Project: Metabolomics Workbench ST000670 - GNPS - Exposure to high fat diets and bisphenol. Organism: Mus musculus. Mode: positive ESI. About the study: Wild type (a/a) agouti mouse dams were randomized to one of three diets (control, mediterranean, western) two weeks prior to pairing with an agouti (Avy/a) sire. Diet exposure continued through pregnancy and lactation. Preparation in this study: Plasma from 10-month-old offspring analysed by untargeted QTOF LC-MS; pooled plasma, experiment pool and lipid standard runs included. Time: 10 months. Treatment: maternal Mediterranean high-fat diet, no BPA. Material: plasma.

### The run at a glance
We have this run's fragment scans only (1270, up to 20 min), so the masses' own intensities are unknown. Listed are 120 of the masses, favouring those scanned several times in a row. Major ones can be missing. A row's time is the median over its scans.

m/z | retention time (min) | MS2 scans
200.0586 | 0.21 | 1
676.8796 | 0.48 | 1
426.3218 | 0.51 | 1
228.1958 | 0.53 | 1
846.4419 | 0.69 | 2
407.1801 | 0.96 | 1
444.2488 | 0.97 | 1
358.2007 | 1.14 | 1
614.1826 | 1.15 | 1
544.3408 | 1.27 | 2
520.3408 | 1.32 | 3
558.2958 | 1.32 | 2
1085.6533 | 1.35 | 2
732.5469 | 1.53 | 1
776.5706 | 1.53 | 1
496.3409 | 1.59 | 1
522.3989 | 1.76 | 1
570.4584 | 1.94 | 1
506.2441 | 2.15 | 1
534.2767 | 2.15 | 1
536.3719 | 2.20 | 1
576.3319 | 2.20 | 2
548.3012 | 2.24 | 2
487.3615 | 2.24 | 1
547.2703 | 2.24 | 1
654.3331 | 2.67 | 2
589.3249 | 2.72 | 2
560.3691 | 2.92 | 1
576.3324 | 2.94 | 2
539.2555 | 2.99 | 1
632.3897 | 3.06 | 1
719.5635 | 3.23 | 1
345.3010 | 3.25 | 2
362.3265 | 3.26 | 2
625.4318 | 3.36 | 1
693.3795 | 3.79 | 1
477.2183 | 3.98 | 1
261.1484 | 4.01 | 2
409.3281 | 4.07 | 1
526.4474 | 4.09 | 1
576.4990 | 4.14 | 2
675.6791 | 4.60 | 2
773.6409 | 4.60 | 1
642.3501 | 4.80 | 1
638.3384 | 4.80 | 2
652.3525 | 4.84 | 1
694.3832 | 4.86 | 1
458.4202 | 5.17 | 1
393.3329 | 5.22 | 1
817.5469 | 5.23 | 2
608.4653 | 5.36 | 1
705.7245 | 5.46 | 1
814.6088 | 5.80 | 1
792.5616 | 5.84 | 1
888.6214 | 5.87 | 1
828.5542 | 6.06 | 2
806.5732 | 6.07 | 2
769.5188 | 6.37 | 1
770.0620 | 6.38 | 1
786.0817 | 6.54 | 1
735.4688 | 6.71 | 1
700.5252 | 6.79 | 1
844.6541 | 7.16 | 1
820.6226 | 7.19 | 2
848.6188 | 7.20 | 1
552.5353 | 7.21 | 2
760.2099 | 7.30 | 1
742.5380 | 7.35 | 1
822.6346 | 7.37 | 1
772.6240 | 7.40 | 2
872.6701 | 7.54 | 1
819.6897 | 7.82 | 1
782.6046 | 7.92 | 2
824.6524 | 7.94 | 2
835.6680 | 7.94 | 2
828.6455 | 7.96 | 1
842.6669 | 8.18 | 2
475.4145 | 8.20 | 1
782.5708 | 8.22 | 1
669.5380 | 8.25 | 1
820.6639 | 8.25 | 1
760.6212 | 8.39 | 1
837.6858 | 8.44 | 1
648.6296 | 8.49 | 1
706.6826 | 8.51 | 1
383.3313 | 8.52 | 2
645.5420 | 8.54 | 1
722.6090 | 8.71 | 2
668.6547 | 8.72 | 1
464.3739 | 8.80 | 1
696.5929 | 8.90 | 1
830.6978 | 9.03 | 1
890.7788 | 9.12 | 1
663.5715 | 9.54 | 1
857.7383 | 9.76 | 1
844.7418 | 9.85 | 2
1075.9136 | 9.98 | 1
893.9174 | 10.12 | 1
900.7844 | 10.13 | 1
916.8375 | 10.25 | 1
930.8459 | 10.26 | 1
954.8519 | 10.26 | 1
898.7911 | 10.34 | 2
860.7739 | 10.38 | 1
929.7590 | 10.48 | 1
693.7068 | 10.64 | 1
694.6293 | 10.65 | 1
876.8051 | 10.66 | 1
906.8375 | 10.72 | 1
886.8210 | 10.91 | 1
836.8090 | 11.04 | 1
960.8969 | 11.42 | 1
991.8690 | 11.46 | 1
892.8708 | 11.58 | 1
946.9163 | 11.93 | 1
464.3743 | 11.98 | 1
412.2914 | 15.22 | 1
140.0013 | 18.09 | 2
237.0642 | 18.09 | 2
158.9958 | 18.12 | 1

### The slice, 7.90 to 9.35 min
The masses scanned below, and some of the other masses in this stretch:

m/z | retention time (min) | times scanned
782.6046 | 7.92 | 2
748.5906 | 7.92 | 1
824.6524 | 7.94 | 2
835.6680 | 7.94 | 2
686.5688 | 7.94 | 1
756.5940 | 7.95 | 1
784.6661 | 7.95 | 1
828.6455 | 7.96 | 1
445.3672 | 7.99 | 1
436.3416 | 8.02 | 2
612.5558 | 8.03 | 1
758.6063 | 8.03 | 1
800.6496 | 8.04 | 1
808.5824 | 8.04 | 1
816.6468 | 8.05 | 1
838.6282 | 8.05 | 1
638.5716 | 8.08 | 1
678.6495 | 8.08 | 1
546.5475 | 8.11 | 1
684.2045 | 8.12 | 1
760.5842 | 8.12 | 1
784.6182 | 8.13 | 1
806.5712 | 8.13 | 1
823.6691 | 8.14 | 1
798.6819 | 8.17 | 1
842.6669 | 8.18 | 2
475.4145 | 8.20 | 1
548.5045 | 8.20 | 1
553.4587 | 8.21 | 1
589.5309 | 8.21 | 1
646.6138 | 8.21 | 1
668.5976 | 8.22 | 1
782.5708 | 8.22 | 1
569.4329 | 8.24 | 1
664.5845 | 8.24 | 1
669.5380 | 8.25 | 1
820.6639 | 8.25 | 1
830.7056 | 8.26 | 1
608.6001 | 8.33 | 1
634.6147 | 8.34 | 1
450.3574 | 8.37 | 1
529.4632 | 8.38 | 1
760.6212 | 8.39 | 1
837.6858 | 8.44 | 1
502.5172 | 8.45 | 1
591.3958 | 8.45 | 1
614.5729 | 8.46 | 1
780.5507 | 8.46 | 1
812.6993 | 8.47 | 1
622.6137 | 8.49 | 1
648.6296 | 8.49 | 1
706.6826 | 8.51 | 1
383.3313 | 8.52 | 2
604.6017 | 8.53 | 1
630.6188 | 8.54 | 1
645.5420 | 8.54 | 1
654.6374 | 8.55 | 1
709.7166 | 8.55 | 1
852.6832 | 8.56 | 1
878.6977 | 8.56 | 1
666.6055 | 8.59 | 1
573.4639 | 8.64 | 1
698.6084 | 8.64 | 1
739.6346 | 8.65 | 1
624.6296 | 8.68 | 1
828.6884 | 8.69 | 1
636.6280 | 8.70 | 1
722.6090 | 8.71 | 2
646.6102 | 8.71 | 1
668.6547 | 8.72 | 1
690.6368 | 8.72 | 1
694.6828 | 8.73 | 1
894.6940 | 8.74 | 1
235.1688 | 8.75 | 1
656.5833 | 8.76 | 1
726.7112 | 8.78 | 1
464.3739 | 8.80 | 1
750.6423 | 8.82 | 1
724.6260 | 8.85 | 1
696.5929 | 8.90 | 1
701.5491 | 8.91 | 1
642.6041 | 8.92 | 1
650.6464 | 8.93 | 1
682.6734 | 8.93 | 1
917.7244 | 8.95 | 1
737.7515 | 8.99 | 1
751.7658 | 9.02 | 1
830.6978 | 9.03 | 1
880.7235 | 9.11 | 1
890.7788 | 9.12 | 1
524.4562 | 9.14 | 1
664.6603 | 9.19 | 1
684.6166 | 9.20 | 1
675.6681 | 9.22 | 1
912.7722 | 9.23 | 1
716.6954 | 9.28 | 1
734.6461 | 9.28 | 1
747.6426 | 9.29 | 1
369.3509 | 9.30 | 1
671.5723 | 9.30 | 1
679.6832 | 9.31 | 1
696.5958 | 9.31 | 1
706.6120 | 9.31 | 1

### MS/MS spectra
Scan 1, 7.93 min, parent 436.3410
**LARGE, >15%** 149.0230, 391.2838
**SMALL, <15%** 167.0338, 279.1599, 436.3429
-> Likely formula C26H42O4 ([M+NH4]+, ion C26H46NO4+). This scan alone may not settle the call.
Peak assignments:
149.0230 = C8H5O3+
167.0338 = C8H7O4+
279.1599 = C16H23O4+
391.2838 = C24H39O4+ (loss of C2H7N)
436.3429 = C26H46NO4+ precursor

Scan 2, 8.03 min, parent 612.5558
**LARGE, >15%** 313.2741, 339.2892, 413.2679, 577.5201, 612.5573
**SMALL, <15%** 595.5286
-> Lipid: DG 16:0_18:1 (C37H70O5, [M+NH4]+).
Peak assignments:
313.2741 = C19H37O3+
339.2892 = C21H39O3+
577.5201 = C37H69O4+ (loss of H2O + NH3)
595.5286 = C37H71O5+ (loss of NH3)
612.5573 = C37H74NO5+ precursor

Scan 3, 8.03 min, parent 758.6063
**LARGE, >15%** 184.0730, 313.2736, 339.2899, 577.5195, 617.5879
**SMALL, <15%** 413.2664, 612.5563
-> The ion is C43H85NO7P+.
Peak assignments:
184.0730 = C5H15NO4P+
313.2736 = C19H37O3+
339.2899 = C21H39O3+
577.5195 = C37H69O4+
617.5879 = C41H77O3+

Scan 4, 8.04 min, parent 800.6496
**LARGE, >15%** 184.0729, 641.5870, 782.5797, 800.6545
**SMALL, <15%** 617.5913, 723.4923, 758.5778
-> Tentative composition C46H91NO7P+.

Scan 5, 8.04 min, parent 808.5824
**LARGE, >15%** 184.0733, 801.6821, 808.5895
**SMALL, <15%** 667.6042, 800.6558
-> The ion is C44H84NNaO8P+.

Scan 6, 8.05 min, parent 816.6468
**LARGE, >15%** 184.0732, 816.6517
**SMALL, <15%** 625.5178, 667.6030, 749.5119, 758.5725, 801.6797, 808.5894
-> phosphatidylcholine; PC 38:1; C46H90NO8P; [M+H]+.
Peak assignments:
184.0732 = C5H15NO4P+
625.5178 = C34H74O7P+
667.6030 = C45H79O3+
758.5725 = C42H81NO8P+ (loss of C4H10)
816.6517 = C46H91NO8P+ precursor

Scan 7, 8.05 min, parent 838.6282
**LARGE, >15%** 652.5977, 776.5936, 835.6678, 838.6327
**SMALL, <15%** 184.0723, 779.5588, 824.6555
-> Comes out with scan 6, and the two masses fit one molecule, C46H90NO8P, as [M+H]+ there and [M+Na]+ here. That would make the ion C46H90NNaO8P+.

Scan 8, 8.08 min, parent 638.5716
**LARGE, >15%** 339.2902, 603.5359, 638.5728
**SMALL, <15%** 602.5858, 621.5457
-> Level 3: DG 18:1_18:1 | C39H72O5 | [M+NH4]+.
Peak assignments:
339.2902 = C21H39O3+
603.5359 = C39H71O4+ (loss of H2O + NH3)
621.5457 = C39H73O5+ (loss of NH3)
638.5728 = C39H76NO5+ precursor

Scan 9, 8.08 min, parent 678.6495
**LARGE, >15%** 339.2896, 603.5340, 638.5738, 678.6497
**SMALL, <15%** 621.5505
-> Likely inorganic or metal-containing ion. This scan alone may not settle the call.

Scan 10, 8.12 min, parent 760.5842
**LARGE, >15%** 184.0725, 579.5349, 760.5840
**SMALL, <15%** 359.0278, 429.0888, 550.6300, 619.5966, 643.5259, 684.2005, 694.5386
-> phosphatidylcholine; PC 34:1; C42H82NO8P; [M+H]+.
Peak assignments:
184.0725 = C5H15NO4P+
550.6300 = C38H80N+
579.5349 = C37H71O4+
694.5386 = C37H77NO8P+ (loss of C5H6)
760.5840 = C42H83NO8P+ precursor

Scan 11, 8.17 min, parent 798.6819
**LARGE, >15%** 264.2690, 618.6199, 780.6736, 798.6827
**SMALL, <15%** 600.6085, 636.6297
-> The ion is C47H92NO8+.
Peak assignments:
264.2690 = C18H34N+
600.6085 = C41H78NO+
618.6199 = C41H80NO2+
636.6297 = C41H82NO3+
780.6736 = C47H90NO7+ (loss of H2O)
798.6827 = C47H92NO8+ precursor

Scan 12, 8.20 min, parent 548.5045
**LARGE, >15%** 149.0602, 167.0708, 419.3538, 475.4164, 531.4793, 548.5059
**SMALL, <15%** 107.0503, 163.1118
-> The ion is C35H66NO3+.
Peak assignments:
107.0503 = C7H7O+
149.0602 = C9H9O2+
163.1118 = C11H15O+
167.0708 = C9H11O3+
419.3538 = C27H47O3+
475.4164 = C31H55O3+ (loss of C4H11N)
531.4793 = C35H63O3+ (loss of NH3)
548.5059 = C35H66NO3+ precursor

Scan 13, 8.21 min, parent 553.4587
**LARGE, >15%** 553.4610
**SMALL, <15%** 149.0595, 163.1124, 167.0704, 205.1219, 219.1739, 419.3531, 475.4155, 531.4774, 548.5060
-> [M+Na]+ of C35H62O3; probably Irganox 1076, CCCCCCCCCCCCCCCCCCOC(=O)CCc1cc(C(C)(C)C)c(O)c(C(C)(C)C)c1 or a near isomer. This ion alone may not settle the call.
Peak assignments:
149.0595 = C9H9O2+
163.1124 = C11H15O+
167.0704 = C9H11O3+
205.1219 = C13H17O2+
553.4610 = C35H62NaO3+ precursor

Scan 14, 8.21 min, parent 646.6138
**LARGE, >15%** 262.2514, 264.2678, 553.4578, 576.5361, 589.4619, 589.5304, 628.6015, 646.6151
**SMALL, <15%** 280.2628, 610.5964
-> A weak lead: Cer 42:3;O2, C42H79NO3, [M+H]+.
Peak assignments:
262.2514 = C18H32N+
264.2678 = C18H34N+
280.2628 = C18H34NO+
576.5361 = C37H70NO3+ (loss of C5H10)
610.5964 = C42H76NO+ (loss of 2 H2O)
628.6015 = C42H78NO2+ (loss of H2O)
646.6151 = C42H80NO3+ precursor

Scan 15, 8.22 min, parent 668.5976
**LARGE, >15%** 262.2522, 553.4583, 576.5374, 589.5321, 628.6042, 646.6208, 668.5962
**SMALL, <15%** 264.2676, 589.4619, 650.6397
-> Appears at about the same time as scan 14, and the two masses fit one molecule, C42H79NO3, as [M+H]+ there and [M+Na]+ here. That would make the ion C42H79NNaO3+.
Peak assignments:
553.4583 = C35H62NaO3+
668.5962 = C42H79NNaO3+ precursor

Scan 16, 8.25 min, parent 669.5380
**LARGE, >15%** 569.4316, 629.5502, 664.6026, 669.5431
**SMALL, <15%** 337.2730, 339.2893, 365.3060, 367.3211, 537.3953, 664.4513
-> The ion is C41H74NaO5+.

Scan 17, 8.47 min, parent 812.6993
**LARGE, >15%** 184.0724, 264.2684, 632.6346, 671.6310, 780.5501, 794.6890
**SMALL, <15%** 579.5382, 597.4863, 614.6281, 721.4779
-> Likely formula C48H93NO8 ([M+H]+, ion C48H94NO8+).
Peak assignments:
264.2684 = C18H34N+
579.5382 = C37H71O4+
614.6281 = C42H80NO+
632.6346 = C42H82NO2+
671.6310 = C45H83O3+
794.6890 = C48H92NO7+ (loss of H2O)

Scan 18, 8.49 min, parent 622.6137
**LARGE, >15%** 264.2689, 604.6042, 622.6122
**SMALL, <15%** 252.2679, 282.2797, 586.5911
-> Cer 18:1;O2/22:0, C40H79NO3, [M+H]+; ceramide by its class-specific fragments. Double-bond positions are not determined.
Peak assignments:
252.2679 = C17H34N+
264.2689 = C18H34N+
282.2797 = C18H36NO+
586.5911 = C40H76NO+ (loss of 2 H2O)
604.6042 = C40H78NO2+ (loss of H2O)
622.6122 = C40H80NO3+ precursor

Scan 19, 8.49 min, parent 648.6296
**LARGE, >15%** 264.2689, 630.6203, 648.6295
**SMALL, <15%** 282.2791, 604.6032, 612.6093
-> Level 3: Cer 18:1;O2/24:1 | C42H81NO3 | [M+H]+.
Peak assignments:
264.2689 = C18H34N+
282.2791 = C18H36NO+
604.6032 = C40H78NO2+ (loss of C2H4O)
612.6093 = C42H78NO+ (loss of 2 H2O)
630.6203 = C42H80NO2+ (loss of H2O)
648.6295 = C42H82NO3+ precursor

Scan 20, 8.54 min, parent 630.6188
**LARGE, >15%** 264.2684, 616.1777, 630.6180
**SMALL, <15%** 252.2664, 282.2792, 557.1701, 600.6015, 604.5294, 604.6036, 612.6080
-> Elutes with scan 19, and the two masses fit one molecule, C42H81NO3, as [M+H]+ there and [M+H-H2O]+ here. The ion is then C42H80NO2+.
Peak assignments:
264.2684 = C18H34N+
282.2792 = C18H36NO+
604.6036 = C40H78NO2+ (loss of C2H2)
612.6080 = C42H78NO+ (loss of H2O)
630.6180 = C42H80NO2+ precursor

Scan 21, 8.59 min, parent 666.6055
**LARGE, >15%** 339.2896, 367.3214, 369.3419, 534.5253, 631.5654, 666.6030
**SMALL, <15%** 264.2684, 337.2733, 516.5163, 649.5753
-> The ion is C41H80NO5+.
Peak assignments:
264.2684 = C18H34N+
337.2733 = C21H37O3+
339.2896 = C21H39O3+
367.3214 = C23H43O3+
516.5163 = C35H66NO+
534.5253 = C35H68NO2+
631.5654 = C41H75O4+ (loss of H2O + NH3)
649.5753 = C41H77O5+ (loss of NH3)
666.6030 = C41H80NO5+ precursor

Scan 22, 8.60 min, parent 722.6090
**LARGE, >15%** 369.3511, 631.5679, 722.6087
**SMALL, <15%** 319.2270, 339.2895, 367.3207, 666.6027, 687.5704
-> [M+NH4]+ of CE 20:4;O2, C47H76O4.
Peak assignments:
319.2270 = C20H31O3+
339.2895 = C21H39O3+
367.3207 = C23H43O3+
369.3511 = C27H45+
631.5679 = C41H75O4+ (loss of C6H5N)
687.5704 = C47H75O3+ (loss of H2O + NH3)
722.6087 = C47H80NO4+ precursor

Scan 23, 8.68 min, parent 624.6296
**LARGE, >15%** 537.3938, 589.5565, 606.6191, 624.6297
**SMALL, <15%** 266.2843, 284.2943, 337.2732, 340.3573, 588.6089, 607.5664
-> [M+H]+ of C40H81NO3. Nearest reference: Cer 40:0;O2; the fit is partial.
Peak assignments:
266.2843 = C18H36N+
284.2943 = C18H38NO+
340.3573 = C22H46NO+
588.6089 = C40H78NO+ (loss of 2 H2O)
606.6191 = C40H80NO2+ (loss of H2O)
624.6297 = C40H82NO3+ precursor

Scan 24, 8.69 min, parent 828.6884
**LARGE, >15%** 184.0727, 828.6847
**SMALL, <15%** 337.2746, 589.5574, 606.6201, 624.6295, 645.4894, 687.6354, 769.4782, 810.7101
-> [M+H]+ of PC O-40:2, C48H94NO7P (rule-based lipid annotation).
Peak assignments:
184.0727 = C5H15NO4P+
337.2746 = C21H37O3+
589.5574 = C39H73O3+
606.6201 = C40H80NO2+
624.6295 = C40H82NO3+
645.4894 = C36H70O7P+
828.6847 = C48H95NO7P+ precursor

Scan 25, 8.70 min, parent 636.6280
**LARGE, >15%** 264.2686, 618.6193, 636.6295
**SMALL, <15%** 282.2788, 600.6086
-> Fragments are those of a ceramide. Mass fits Cer 18:1;O2/23:0, C41H81NO3, as [M+H]+.
Peak assignments:
264.2686 = C18H34N+
282.2788 = C18H36NO+
600.6086 = C41H78NO+ (loss of 2 H2O)
618.6193 = C41H80NO2+ (loss of H2O)
636.6295 = C41H82NO3+ precursor

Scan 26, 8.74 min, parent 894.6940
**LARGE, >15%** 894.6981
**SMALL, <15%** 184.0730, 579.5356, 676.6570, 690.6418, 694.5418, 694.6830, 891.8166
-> [M+H]+ of PC 44:4, C52H96NO8P (rule-based lipid annotation).
Peak assignments:
184.0730 = C5H15NO4P+
579.5356 = C37H71O4+
690.6418 = C44H84NO4+
694.5418 = C37H77NO8P+
694.6830 = C48H88NO+
894.6981 = C52H97NO8P+ precursor

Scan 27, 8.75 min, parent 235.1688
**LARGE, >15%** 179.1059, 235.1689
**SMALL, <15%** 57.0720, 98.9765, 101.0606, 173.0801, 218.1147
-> [M+H]+ of C15H22O2, probably 3,5-Ditert-butyl-4-hydroxybenzaldehyde, CC(C)(C)c1cc(C=O)cc(C(C)(C)C)c1O.
Candidates for C15H22O2 [M+H]+, with the chance of each:
3,5-Ditert-butyl-4-hydroxybenzaldehyde, CC(C)(C)c1cc(C=O)cc(C(C)(C)C)c1O (86%)
3,5-Di-tert-butylsalicylaldehyde, CC(C)(C)c1cc(C=O)c(O)c(C(C)(C)C)c1 (6%)
none of these (8%)
Peak assignments:
101.0606 = C5H9O2+
179.1059 = C11H15O2+ from *c1cc(C=O)cc(C(C)(C)C)c1O
235.1689 = C15H23O2+ precursor

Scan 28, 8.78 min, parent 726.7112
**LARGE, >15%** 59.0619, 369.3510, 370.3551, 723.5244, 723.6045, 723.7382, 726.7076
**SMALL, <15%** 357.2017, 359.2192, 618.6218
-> [M+NH4]+ of CE 22:0, C49H88O2 (rule-based lipid annotation).
Peak assignments:
369.3510 = C27H45+
618.6218 = C41H80NO2+
726.7076 = C49H92NO2+ precursor

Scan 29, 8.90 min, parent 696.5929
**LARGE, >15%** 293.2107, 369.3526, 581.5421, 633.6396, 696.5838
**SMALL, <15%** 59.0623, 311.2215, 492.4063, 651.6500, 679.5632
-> The ion is C45H78NO4+.
Peak assignments:
293.2107 = C18H29O3+
311.2215 = C18H31O4+
369.3526 = C27H45+
492.4063 = C30H54NO4+
679.5632 = C45H75O4+ (loss of NH3)

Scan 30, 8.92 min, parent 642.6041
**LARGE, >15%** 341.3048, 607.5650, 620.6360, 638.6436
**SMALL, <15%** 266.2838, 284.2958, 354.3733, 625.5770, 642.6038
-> diacylglycerol; DG 18:0_18:0; C39H76O5; [M+NH4]+.
Peak assignments:
266.2838 = C18H36N+
284.2958 = C18H38NO+
341.3048 = C21H41O3+
354.3733 = C23H48NO+
607.5650 = C39H75O4+ (loss of H2O + NH3)
625.5770 = C39H77O5+ (loss of NH3)
642.6038 = C39H80NO5+ precursor

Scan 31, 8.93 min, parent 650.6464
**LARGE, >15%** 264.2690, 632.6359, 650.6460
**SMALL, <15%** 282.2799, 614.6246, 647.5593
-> Lipid: Cer 18:1;O2/24:0 (C42H83NO3, [M+H]+).
Peak assignments:
264.2690 = C18H34N+
282.2799 = C18H36NO+
614.6246 = C42H80NO+ (loss of 2 H2O)
632.6359 = C42H82NO2+ (loss of H2O)
650.6460 = C42H84NO3+ precursor

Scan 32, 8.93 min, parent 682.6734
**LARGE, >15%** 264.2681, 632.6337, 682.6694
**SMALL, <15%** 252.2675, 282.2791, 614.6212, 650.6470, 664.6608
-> The ion is C43H88NO4+. Likely class: Sphingolipids.
Peak assignments:
252.2675 = C17H34N+
264.2681 = C18H34N+
282.2791 = C18H36NO+
614.6212 = C42H80NO+
632.6337 = C42H82NO2+
650.6470 = C42H84NO3+ (loss of CH4O)
664.6608 = C43H86NO3+ (loss of H2O)
682.6694 = C43H88NO4+ precursor

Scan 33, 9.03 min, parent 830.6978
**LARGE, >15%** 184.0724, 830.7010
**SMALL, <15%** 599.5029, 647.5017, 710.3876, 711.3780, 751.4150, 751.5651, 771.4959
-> Lipid: PC O-40:1 (C48H96NO7P, [M+H]+). Sum composition; the individual chains are not resolved.
Peak assignments:
184.0724 = C5H15NO4P+
647.5017 = C36H72O7P+
830.7010 = C48H97NO7P+ precursor

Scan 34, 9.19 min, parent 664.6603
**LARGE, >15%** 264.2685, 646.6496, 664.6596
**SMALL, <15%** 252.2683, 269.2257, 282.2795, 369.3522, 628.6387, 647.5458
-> [M+H]+ of Cer 18:1;O2/25:0, C43H85NO3 (rule-based lipid annotation).
Peak assignments:
252.2683 = C17H34N+
264.2685 = C18H34N+
269.2257 = C20H29+
282.2795 = C18H36NO+
628.6387 = C43H82NO+ (loss of 2 H2O)
646.6496 = C43H84NO2+ (loss of H2O)
664.6596 = C43H86NO3+ precursor

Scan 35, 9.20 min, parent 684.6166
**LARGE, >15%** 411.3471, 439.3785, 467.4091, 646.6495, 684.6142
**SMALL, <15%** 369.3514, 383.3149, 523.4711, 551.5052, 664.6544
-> triacylglycerol; TG 38:0; C41H78O6; [M+NH4]+.
Peak assignments:
369.3514 = C27H45+
383.3149 = C23H43O4+
411.3471 = C25H47O4+
439.3785 = C27H51O4+
467.4091 = C29H55O4+
523.4711 = C33H63O4+
551.5052 = C35H67O4+
684.6142 = C41H82NO6+ precursor

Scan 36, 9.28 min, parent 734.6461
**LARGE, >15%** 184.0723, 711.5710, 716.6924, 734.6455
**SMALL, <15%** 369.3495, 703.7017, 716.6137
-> Tentative composition C49H84NO3+. This scan alone may not settle the call. Much of the strong signal is not assigned to this ion.

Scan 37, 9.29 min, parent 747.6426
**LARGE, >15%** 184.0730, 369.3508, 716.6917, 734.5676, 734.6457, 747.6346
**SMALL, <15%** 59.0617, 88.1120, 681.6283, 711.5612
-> Low-mass fragments fit 88.1120 C5H14N+, 59.0617 C2H7N2+.

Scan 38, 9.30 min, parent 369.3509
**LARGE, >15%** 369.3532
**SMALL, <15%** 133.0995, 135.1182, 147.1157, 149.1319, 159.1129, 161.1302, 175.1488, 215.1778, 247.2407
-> The ion is C27H45+. This scan alone may not settle the call.

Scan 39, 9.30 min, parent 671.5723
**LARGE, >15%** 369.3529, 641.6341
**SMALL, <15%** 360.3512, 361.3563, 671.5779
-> Tentative composition C47H75O2+. This scan alone may not settle the call. Much of the strong signal is not assigned to this ion.

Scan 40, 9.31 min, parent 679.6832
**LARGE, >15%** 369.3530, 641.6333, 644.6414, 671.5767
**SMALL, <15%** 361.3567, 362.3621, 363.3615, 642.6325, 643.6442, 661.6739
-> Likely inorganic or metal-containing ion.

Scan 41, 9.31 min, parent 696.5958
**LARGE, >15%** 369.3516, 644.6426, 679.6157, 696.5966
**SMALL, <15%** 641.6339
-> Tentative composition C45H78NO4+. This scan alone may not settle the call. Much of the strong signal is not assigned to this ion.

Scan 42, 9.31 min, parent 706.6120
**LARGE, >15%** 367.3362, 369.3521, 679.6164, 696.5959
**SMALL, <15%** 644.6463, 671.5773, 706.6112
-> The ion is C47H80NO3+. This scan alone may not settle the call. Much of the strong signal is not assigned to this ion.

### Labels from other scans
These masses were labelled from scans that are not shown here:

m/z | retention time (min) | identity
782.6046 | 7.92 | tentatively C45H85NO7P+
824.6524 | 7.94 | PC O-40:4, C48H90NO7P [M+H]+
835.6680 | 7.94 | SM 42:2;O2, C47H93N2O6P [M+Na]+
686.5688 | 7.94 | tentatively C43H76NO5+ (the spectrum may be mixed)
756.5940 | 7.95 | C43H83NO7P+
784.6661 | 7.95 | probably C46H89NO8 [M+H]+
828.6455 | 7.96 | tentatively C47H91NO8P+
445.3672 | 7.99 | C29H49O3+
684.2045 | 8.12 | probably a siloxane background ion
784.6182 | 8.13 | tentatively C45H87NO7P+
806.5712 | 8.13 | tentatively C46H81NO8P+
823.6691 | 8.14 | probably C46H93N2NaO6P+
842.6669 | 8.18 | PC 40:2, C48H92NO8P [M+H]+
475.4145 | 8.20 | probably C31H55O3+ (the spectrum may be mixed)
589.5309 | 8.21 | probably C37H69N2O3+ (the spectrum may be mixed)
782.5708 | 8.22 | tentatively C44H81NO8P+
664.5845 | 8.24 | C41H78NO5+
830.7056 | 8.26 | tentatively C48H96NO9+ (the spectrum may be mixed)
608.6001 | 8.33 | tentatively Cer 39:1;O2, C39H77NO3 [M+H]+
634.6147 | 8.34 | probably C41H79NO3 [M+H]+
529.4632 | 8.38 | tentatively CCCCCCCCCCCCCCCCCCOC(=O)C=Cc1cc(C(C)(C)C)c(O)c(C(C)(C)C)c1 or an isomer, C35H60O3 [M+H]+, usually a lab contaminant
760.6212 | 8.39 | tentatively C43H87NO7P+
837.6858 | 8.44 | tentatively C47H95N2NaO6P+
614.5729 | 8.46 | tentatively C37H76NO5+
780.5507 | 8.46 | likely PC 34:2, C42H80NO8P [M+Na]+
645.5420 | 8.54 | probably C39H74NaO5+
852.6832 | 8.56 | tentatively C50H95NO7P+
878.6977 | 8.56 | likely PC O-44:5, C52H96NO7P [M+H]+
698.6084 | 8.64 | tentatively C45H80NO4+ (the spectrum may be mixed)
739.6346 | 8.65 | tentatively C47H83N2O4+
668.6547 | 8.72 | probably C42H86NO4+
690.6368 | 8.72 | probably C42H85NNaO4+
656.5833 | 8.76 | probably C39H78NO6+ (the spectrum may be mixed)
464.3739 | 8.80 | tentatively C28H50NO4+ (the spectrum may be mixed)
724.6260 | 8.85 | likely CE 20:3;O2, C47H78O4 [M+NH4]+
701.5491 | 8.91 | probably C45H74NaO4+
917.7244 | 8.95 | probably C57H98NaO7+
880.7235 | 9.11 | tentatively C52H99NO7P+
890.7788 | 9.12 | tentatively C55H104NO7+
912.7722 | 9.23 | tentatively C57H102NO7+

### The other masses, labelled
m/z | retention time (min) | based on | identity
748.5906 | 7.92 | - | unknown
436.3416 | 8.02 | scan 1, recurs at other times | probably C26H42O4 [M+NH4]+ (perhaps background, or a peak's tail)
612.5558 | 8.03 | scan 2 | DG 16:0_18:1, C37H70O5 [M+NH4]+
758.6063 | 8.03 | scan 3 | C43H85NO7P+
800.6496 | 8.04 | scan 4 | tentatively C46H91NO7P+
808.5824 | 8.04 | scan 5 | probably C44H84NNaO8P+
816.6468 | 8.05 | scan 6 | PC 38:1, C46H90NO8P [M+H]+
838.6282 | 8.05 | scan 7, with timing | probably [M+Na]+ of the molecule that gives 816.6468 (PC 38:1)
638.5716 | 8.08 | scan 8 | DG 18:1_18:1, C39H72O5 [M+NH4]+
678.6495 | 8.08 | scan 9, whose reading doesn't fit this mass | unknown
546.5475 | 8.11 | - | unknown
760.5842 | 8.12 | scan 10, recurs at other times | PC 34:1, C42H82NO8P [M+H]+ (perhaps background, or a peak's tail)
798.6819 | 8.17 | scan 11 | C47H92NO8+
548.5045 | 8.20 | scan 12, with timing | probably [M+NH4]+ of the molecule that gives 553.4587 (likely Irganox 1076 or an isomer), usually a lab contaminant
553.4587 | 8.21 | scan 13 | likely Irganox 1076 or an isomer, C35H62O3 [M+Na]+, usually a lab contaminant
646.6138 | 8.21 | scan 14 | tentatively Cer 42:3;O2, C42H79NO3 [M+H]+
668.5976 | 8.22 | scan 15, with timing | probably [M+Na]+ of the molecule that gives 646.6138 (tentatively Cer 42:3;O2)
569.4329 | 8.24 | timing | probably [M+K]+ of the molecule that gives 553.4587 (likely Irganox 1076 or an isomer), usually a lab contaminant
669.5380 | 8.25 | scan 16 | probably C41H74NaO5+
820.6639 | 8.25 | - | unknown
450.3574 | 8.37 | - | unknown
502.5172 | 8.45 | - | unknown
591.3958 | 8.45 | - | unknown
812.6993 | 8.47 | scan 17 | probably C48H93NO8 [M+H]+
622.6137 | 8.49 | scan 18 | Cer 18:1;O2/22:0, C40H79NO3 [M+H]+
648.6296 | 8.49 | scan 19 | Cer 18:1;O2/24:1, C42H81NO3 [M+H]+
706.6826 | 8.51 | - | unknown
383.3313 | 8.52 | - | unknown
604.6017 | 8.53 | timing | probably [M+H-H2O]+ of the molecule that gives 622.6137 (Cer 18:1;O2/22:0)
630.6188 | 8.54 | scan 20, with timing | probably [M+H-H2O]+ of the molecule that gives 648.6296 (Cer 18:1;O2/24:1)
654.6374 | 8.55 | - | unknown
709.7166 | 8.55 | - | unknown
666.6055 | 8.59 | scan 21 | C41H80NO5+
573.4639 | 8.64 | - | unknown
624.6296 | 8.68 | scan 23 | tentatively Cer 40:0;O2 or an isomer, C40H81NO3 [M+H]+
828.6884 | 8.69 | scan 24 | PC O-40:2, C48H94NO7P [M+H]+
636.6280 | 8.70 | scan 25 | Cer 18:1;O2/23:0, C41H81NO3 [M+H]+
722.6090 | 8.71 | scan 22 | CE 20:4;O2, C47H76O4 [M+NH4]+
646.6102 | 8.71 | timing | probably [M+Na]+ of the molecule that gives 624.6296 (tentatively Cer 40:0;O2 or an isomer)
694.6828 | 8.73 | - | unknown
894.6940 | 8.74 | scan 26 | PC 44:4, C52H96NO8P [M+H]+
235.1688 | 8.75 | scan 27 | likely 3,5-Ditert-butyl-4-hydroxybenzaldehyde, C15H22O2 [M+H]+, usually a lab contaminant
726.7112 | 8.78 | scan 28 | CE 22:0, C49H88O2 [M+NH4]+
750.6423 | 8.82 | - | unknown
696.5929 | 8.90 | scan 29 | C45H78NO4+
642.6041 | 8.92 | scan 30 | DG 18:0_18:0, C39H76O5 [M+NH4]+
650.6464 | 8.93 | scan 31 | Cer 18:1;O2/24:0, C42H83NO3 [M+H]+
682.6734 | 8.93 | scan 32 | C43H88NO4+
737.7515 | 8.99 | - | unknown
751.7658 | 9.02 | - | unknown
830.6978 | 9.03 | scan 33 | PC O-40:1, C48H96NO7P [M+H]+
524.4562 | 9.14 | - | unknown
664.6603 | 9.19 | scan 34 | Cer 18:1;O2/25:0, C43H85NO3 [M+H]+
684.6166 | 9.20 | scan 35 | TG 38:0, C41H78O6 [M+NH4]+
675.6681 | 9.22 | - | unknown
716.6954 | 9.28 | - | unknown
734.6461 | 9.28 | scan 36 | tentatively C49H84NO3+ (the spectrum may be mixed)
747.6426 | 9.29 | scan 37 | unknown
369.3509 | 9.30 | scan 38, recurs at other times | probably C27H45+ (perhaps background, or a peak's tail)
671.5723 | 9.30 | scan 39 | tentatively C47H75O2+ (the spectrum may be mixed)
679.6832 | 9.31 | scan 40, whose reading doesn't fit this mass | unknown
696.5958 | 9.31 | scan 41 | tentatively C45H78NO4+ (the spectrum may be mixed)
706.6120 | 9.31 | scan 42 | probably C47H80NO3+ (the spectrum may be mixed)

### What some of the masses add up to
- At 8.05 min, 2 masses probably come from one molecule, PC 38:1 (C46H90NO8P): 816.6468 [M+H]+ and 838.6282 [M+Na]+.
- At 8.21 min, 3 masses probably come from one molecule, likely Irganox 1076 or an isomer (C35H62O3), usually a lab contaminant: 553.4587 [M+Na]+, 548.5045 [M+NH4]+ and 569.4329 [M+K]+.
- At 8.21 min, 2 masses probably come from one molecule, tentatively Cer 42:3;O2 (C42H79NO3): 646.6138 [M+H]+ and 668.5976 [M+Na]+.
- At 8.49 min, 2 masses probably come from one molecule, Cer 18:1;O2/22:0 (C40H79NO3): 622.6137 [M+H]+ and 604.6017 [M+H-H2O]+.
- At 8.49 min, 2 masses probably come from one molecule, Cer 18:1;O2/24:1 (C42H81NO3): 648.6296 [M+H]+ and 630.6188 [M+H-H2O]+.
- At 8.68 min, 2 masses probably come from one molecule, tentatively Cer 40:0;O2 or an isomer (C40H81NO3): 624.6296 [M+H]+ and 646.6102 [M+Na]+.